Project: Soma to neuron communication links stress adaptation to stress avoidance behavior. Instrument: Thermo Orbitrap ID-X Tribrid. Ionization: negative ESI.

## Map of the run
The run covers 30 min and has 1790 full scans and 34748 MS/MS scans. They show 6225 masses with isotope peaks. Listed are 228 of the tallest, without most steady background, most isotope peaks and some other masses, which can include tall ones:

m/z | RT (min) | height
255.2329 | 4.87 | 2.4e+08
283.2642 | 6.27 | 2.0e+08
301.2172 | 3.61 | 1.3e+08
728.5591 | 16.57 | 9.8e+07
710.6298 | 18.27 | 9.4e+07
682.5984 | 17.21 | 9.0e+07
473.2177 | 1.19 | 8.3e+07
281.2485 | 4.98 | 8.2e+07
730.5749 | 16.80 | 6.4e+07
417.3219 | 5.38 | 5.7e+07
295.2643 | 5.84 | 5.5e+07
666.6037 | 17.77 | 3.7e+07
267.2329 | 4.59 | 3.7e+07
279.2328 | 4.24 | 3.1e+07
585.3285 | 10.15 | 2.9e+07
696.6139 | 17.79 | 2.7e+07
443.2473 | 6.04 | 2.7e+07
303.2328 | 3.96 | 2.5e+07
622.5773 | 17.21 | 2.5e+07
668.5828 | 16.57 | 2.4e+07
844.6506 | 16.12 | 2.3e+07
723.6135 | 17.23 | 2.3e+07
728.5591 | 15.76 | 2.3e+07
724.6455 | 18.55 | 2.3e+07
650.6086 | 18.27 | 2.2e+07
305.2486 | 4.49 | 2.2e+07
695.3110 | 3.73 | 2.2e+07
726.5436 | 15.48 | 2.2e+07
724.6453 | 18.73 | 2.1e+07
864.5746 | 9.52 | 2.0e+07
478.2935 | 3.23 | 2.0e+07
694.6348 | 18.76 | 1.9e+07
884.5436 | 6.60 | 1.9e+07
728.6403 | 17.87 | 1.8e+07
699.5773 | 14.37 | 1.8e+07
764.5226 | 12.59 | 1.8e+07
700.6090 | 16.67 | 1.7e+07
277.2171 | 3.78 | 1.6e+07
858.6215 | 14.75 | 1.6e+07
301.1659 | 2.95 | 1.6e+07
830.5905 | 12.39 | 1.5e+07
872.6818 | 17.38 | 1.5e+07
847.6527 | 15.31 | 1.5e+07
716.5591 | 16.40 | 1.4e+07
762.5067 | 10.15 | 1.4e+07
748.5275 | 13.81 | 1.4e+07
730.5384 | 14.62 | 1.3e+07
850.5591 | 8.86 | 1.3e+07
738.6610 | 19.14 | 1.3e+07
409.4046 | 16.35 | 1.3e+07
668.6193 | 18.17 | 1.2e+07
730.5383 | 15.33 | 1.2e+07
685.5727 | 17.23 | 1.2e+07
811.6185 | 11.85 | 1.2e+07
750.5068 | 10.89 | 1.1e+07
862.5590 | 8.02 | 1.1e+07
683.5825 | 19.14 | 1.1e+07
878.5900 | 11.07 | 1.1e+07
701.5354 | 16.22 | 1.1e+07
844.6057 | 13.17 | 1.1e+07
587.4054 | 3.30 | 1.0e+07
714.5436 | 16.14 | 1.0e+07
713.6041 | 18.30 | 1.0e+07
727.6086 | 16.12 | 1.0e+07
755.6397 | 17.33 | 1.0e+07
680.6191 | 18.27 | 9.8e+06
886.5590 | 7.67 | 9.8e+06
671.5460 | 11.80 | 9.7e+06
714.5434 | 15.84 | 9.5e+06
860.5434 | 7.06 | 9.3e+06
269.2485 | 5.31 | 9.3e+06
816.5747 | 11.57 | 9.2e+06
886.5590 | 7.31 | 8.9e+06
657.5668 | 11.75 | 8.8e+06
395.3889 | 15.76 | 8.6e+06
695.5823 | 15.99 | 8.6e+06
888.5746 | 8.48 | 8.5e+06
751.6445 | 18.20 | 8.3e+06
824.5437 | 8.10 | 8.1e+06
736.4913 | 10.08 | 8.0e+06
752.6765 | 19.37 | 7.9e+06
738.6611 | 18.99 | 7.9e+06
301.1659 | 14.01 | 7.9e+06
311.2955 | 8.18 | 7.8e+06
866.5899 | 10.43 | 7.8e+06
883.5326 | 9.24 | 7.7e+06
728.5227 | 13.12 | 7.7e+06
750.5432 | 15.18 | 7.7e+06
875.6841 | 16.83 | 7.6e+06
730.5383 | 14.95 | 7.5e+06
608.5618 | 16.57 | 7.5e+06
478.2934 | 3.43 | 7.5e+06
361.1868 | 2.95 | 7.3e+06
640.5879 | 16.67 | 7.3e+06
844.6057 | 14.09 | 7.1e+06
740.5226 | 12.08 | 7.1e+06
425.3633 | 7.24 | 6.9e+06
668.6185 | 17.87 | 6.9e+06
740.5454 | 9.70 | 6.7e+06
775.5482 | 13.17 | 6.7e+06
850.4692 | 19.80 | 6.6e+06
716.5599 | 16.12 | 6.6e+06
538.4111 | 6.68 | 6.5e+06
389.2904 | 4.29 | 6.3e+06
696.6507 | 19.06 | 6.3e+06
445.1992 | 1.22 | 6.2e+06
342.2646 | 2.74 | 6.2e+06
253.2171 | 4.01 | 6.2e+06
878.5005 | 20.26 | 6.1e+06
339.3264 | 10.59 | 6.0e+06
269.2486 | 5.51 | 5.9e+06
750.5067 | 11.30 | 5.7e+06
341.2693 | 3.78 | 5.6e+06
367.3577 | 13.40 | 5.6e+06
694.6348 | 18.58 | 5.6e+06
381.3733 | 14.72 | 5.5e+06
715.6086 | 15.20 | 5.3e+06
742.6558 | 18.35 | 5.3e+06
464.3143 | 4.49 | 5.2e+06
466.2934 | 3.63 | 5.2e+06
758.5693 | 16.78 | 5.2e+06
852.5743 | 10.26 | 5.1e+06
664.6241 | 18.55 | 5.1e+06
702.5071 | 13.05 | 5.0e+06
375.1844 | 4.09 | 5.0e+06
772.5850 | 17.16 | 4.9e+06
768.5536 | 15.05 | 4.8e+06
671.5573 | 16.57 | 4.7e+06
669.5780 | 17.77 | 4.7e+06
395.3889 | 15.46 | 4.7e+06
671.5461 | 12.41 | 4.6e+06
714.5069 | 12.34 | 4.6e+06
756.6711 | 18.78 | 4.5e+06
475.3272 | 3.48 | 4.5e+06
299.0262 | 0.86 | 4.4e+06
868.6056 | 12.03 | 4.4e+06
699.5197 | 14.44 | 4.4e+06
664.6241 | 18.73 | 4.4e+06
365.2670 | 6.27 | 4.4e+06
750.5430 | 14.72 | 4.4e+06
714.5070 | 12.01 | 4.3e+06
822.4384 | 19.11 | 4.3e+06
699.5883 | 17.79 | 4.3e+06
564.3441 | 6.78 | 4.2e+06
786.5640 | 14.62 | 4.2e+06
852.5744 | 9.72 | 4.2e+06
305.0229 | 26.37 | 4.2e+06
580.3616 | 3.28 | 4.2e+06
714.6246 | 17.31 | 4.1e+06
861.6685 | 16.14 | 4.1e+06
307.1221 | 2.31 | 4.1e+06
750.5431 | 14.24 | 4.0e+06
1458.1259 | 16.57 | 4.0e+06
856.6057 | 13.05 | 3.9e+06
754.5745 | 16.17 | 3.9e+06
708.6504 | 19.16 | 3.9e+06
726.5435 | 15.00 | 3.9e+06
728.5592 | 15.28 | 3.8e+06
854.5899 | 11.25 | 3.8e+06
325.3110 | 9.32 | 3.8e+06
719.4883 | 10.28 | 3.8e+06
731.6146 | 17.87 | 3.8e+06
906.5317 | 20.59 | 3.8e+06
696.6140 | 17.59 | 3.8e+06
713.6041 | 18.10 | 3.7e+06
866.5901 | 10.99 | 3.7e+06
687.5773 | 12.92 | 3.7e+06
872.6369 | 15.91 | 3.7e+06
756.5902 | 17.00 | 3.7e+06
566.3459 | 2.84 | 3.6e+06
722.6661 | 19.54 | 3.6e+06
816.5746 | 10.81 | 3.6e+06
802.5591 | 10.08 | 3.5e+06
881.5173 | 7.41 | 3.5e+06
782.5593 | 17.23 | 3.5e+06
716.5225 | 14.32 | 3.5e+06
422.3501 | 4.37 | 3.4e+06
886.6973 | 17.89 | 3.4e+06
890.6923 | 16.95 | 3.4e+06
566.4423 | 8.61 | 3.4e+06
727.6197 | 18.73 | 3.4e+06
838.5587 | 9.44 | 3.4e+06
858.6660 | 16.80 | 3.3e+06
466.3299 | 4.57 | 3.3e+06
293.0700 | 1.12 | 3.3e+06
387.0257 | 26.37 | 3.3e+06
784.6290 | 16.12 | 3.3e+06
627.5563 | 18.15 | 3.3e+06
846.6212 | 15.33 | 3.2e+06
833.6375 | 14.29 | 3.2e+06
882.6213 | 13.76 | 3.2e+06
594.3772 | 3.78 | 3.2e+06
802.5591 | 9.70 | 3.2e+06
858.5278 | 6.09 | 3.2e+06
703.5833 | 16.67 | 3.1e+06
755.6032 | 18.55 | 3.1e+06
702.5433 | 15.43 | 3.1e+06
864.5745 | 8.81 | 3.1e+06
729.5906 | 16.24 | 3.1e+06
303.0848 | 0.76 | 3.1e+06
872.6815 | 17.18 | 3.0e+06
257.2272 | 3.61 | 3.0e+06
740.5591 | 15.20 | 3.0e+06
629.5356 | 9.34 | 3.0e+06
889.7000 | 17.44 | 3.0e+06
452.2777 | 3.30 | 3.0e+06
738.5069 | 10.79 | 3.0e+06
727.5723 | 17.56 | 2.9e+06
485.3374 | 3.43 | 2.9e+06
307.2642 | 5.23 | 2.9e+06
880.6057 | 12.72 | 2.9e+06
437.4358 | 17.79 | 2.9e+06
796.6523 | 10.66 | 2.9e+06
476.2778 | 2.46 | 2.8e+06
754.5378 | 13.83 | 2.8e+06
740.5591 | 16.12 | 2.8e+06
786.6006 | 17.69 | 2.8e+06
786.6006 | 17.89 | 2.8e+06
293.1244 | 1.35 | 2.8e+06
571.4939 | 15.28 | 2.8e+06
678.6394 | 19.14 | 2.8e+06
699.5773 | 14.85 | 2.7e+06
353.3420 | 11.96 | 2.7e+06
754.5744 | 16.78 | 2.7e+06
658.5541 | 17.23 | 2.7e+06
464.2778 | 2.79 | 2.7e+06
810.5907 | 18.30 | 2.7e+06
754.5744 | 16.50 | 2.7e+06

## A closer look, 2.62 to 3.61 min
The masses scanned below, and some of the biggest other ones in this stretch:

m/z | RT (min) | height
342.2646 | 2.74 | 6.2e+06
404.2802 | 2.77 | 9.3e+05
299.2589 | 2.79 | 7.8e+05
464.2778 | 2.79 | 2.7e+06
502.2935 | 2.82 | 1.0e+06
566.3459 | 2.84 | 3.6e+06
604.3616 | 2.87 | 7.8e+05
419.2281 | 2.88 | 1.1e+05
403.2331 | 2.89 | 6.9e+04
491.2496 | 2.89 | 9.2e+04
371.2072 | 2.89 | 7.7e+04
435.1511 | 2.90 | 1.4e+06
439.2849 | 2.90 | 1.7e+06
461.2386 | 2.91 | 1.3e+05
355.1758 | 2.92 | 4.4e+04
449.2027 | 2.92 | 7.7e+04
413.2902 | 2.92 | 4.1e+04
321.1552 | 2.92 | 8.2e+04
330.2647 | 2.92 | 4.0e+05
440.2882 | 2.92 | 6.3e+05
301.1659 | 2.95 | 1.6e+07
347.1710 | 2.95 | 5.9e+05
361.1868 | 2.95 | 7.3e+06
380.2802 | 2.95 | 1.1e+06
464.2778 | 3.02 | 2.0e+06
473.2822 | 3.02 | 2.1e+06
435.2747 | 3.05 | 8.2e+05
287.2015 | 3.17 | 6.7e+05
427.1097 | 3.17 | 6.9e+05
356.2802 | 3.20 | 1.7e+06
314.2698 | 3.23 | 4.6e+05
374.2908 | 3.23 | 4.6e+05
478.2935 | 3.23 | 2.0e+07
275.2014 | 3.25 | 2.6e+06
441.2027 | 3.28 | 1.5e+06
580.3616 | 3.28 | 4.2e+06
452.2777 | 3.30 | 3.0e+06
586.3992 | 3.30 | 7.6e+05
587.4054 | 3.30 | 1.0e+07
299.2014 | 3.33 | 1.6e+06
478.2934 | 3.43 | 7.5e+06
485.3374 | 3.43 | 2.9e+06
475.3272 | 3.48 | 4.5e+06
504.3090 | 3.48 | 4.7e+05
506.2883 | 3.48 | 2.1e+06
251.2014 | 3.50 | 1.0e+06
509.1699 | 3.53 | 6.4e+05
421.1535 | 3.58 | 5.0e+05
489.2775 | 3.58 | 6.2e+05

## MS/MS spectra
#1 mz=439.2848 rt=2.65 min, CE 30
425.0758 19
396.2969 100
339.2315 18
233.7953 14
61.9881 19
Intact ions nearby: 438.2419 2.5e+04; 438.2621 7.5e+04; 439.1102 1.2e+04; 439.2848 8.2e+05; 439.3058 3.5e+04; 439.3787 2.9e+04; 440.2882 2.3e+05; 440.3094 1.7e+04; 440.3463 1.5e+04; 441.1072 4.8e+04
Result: The ion is C28H39O4-. This scan alone may not settle the call. Some main peaks are unassigned, so the spectrum may be mixed.

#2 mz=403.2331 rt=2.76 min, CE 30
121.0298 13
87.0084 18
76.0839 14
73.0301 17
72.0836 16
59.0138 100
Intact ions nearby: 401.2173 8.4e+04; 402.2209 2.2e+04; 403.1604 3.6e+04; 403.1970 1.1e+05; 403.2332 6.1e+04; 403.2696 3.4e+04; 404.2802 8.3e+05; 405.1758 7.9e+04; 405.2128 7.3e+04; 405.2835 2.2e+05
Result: The ion is C20H35O8-.
Assigned peaks:
- 59.0138 C2H3O2-
- 73.0301 C3H5O2-
- 87.0084 C3H3O3-
- 121.0298 C7H5O2-

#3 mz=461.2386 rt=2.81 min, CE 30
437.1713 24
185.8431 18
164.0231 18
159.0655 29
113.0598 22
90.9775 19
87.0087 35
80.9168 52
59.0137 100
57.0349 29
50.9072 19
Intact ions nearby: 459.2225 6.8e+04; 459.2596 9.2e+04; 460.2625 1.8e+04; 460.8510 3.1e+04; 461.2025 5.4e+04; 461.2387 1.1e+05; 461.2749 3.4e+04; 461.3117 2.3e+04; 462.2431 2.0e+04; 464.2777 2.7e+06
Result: The ion is C22H37O10-.
Assigned peaks:
- 57.0349 C3H5O-
- 59.0137 C2H3O2-
- 87.0087 C3H3O3-
- 113.0598 C6H9O2-
- 159.0655 C7H11O4-

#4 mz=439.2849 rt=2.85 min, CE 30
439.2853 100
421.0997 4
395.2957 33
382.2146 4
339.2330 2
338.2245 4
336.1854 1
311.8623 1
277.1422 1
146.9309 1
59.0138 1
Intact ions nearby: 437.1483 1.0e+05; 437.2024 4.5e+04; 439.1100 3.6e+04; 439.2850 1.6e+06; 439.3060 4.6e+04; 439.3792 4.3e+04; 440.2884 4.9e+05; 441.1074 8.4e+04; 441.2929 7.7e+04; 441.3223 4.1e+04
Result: Ion C28H39O4-, likely [M-H]- of C28H40O4; structure open.
Assigned peaks:
- 338.2245 C23H30O2-•
- 339.2330 C23H31O2- (loss of C5H8O2)
- 382.2146 C24H30O4-•
- 395.2957 C27H39O2- (loss of CO2)
- 439.2853 C28H39O4- (precursor)

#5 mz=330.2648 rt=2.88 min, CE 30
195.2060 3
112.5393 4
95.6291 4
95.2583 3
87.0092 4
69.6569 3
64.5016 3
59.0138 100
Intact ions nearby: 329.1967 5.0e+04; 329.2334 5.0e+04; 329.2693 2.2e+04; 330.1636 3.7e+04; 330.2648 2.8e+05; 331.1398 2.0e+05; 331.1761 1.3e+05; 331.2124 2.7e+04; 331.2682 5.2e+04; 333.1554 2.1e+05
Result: The ion is C18H36NO4-. This scan alone may not settle the call.
Assigned peaks:
- 59.0138 C2H3O2-
- 87.0092 C3H3O3-

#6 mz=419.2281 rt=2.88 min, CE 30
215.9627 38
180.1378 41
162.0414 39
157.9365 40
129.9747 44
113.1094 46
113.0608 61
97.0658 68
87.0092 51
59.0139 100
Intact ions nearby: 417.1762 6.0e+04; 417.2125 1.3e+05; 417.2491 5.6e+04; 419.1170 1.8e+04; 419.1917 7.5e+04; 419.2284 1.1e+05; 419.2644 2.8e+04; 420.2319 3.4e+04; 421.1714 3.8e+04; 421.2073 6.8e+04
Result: The ion is C20H35O9-. This scan alone may not settle the call. The spectrum may be mixed.
Assigned peaks:
- 59.0139 C2H3O2-
- 87.0092 C3H3O3-
- 97.0658 C6H9O-
- 113.0608 C6H9O2-

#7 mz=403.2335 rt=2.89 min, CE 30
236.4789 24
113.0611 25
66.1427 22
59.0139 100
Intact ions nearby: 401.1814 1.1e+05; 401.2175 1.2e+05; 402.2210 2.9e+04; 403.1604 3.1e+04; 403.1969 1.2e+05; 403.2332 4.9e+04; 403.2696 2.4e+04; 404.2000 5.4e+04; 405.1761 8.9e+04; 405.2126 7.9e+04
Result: The ion is C20H35O8-. The spectrum may be mixed.
Assigned peaks:
- 59.0139 C2H3O2-
- 113.0611 C6H9O2-

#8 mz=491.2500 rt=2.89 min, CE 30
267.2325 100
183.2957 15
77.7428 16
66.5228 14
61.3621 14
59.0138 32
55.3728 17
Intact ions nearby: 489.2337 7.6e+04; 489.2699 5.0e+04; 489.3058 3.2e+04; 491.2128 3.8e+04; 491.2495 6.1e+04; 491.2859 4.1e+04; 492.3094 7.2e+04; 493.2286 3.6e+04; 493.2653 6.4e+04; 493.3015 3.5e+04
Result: Best ion formula, uncertain: C23H39O11-. This ion alone may not settle the call. The spectrum may be mixed.
Assigned peaks:
- 59.0138 C2H3O2-
- 267.2325 C17H31O2-

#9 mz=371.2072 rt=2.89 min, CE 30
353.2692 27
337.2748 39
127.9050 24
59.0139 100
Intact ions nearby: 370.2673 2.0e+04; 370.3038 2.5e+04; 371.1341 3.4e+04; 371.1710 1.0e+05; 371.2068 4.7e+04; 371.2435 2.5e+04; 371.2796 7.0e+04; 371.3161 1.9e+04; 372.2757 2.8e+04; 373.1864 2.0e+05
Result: Best ion formula, uncertain: C19H31O7-. The spectrum may be mixed.
Assigned peaks:
- 59.0139 C2H3O2-

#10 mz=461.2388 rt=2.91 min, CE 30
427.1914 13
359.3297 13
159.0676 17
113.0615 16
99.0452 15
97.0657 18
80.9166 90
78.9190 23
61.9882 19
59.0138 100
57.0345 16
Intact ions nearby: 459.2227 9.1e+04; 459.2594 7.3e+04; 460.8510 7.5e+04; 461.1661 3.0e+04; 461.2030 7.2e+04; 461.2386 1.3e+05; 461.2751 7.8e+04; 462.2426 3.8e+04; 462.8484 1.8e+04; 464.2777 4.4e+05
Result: The ion is C22H37O10-. This scan alone may not settle the call. The spectrum may be mixed.

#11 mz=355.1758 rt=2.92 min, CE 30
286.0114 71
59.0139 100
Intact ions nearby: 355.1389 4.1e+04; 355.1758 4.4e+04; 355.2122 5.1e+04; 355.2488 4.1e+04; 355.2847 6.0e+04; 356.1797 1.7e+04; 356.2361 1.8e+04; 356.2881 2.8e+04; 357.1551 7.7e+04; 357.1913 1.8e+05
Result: Best ion formula, uncertain: C18H27O7-. This scan alone may not settle the call. The spectrum may be mixed.
Assigned peaks:
- 59.0139 C2H3O2-

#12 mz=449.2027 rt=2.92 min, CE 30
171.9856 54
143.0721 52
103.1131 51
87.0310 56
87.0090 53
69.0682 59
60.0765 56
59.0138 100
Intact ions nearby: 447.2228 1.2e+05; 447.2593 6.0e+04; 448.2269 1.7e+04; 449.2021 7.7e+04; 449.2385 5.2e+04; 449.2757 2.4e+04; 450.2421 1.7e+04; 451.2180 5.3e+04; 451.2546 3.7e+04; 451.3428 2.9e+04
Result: Best ion formula, uncertain: C20H33O11-. This ion alone may not settle the call.
Assigned peaks:
- 59.0138 C2H3O2-
- 87.0090 C3H3O3-
- 103.1131 C6H15O-
- 143.0721 C7H11O3-

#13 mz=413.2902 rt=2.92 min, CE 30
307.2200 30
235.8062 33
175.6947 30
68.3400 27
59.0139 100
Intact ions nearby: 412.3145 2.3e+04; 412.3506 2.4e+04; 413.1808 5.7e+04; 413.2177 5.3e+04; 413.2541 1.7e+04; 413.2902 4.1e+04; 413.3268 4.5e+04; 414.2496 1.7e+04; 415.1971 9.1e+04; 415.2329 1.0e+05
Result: Best ion formula, uncertain: C23H41O6-. Some main peaks are unassigned, so the spectrum may be mixed. The spectrum may be mixed.

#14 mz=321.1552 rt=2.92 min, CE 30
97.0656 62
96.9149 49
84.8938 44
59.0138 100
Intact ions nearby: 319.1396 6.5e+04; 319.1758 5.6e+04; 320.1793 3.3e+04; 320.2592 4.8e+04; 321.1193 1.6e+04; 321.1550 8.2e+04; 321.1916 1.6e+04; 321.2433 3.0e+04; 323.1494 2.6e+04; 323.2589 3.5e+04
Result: The ion is C14H25O8-.
Assigned peaks:
- 59.0138 C2H3O2-
- 97.0656 C6H9O-

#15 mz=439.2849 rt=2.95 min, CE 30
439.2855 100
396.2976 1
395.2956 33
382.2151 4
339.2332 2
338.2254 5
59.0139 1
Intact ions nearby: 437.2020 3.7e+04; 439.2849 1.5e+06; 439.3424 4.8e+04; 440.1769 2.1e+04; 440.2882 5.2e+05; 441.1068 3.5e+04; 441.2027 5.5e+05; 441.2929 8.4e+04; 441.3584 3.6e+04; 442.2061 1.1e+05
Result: Ion C28H39O4-, likely [M-H]- of C28H40O4; structure open.
Assigned peaks:
- 338.2254 C23H30O2-•
- 339.2332 C23H31O2- (loss of C5H8O2)
- 382.2151 C24H30O4-•
- 395.2956 C27H39O2- (loss of CO2)
- 439.2855 C28H39O4- (precursor)

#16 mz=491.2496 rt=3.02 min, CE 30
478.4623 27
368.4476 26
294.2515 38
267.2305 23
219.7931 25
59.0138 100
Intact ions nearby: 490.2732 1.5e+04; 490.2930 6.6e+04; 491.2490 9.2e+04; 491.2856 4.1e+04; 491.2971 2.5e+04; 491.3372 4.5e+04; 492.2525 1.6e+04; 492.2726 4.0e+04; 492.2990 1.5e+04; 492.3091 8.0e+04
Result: The ion is C23H39O11-. This scan alone may not settle the call. The spectrum may be mixed.

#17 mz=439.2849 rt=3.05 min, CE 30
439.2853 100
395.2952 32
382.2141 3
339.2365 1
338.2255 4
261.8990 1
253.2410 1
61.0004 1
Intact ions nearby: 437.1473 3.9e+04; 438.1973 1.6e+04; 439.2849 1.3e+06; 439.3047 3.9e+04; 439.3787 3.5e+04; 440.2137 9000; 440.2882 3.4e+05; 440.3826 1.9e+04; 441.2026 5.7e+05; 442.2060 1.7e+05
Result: Ion C28H39O4-, likely [M-H]- of C28H40O4; structure open.
Assigned peaks:
- 338.2255 C23H30O2-•
- 382.2141 C24H30O4-•
- 395.2952 C27H39O2- (loss of CO2)
- 439.2853 C28H39O4- (precursor)

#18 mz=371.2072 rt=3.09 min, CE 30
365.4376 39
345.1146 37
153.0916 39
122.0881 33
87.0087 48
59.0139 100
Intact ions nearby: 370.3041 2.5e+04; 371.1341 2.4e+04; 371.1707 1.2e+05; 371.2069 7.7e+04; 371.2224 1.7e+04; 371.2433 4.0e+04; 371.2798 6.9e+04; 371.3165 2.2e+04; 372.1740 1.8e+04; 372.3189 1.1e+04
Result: Best ion formula, uncertain: C19H31O7-. The spectrum may be mixed.
Assigned peaks:
- 59.0139 C2H3O2-
- 87.0087 C3H3O3-
- 153.0916 C9H13O2-

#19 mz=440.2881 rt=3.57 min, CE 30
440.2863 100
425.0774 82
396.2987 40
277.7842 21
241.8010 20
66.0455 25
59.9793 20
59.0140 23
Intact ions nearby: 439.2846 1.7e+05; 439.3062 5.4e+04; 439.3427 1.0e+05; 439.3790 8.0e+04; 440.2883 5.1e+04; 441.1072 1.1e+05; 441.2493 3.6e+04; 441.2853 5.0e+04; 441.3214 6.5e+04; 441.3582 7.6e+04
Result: Best ion formula, uncertain: C28H39O4-. The selected precursor is its M+1 isotope peak.

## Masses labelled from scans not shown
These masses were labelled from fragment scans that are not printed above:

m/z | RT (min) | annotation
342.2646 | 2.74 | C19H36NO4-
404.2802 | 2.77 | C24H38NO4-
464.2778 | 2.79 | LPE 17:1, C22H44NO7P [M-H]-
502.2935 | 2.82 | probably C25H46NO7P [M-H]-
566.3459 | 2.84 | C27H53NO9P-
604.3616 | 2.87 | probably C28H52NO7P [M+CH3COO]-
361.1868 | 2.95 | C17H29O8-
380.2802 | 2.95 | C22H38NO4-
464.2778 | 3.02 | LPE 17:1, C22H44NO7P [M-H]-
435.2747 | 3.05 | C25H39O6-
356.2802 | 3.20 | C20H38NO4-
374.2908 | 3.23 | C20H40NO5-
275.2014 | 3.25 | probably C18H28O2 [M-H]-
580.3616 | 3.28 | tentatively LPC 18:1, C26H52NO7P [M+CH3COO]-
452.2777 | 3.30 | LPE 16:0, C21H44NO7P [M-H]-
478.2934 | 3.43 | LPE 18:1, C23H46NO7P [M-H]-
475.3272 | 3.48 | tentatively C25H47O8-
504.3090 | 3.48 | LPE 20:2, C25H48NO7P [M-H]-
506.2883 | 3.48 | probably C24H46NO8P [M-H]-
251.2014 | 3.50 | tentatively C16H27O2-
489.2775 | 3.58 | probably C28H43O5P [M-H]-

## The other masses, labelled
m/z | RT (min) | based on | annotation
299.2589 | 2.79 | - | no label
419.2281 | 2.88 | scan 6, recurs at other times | probably C20H35O9- (the spectrum may be mixed) (perhaps background, or a peak's tail)
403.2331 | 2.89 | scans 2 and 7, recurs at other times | C20H35O8- (perhaps background, or a peak's tail)
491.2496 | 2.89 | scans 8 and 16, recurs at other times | tentatively C23H39O11- (the spectrum may be mixed) (perhaps background, or a peak's tail)
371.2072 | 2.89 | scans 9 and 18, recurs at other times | tentatively C19H31O7- (the spectrum may be mixed) (perhaps background, or a peak's tail)
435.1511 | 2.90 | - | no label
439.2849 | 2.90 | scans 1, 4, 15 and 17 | probably C28H40O4 [M-H]-
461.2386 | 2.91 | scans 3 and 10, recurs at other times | C22H37O10- (perhaps background, or a peak's tail)
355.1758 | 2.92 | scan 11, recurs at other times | tentatively C18H27O7- (the spectrum may be mixed) (perhaps background, or a peak's tail)
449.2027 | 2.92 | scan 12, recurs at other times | tentatively C20H33O11- (perhaps background, or a peak's tail)
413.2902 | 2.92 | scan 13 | tentatively C23H41O6- (the spectrum may be mixed)
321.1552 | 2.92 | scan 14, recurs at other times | C14H25O8- (perhaps background, or a peak's tail)
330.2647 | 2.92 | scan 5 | probably C18H36NO4-
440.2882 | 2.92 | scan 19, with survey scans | probably an isotope peak of 439.2849
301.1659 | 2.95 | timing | probably [M-H]- of the molecule that gives 361.1868 (C15H26O6)
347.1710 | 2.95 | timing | probably [M+HCOO]- of the molecule that gives 361.1868 (C15H26O6)
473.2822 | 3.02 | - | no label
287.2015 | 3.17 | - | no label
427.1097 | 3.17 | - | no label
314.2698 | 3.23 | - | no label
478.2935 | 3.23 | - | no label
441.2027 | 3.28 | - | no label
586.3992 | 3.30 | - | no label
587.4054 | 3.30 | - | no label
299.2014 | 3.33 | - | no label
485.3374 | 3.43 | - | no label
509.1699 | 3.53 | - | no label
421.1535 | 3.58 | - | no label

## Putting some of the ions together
- At 2.95 min, 3 masses probably come from one molecule, C15H26O6: 361.1868 [M+CH3COO]-, 301.1659 [M-H]- and 347.1710 [M+HCOO]-.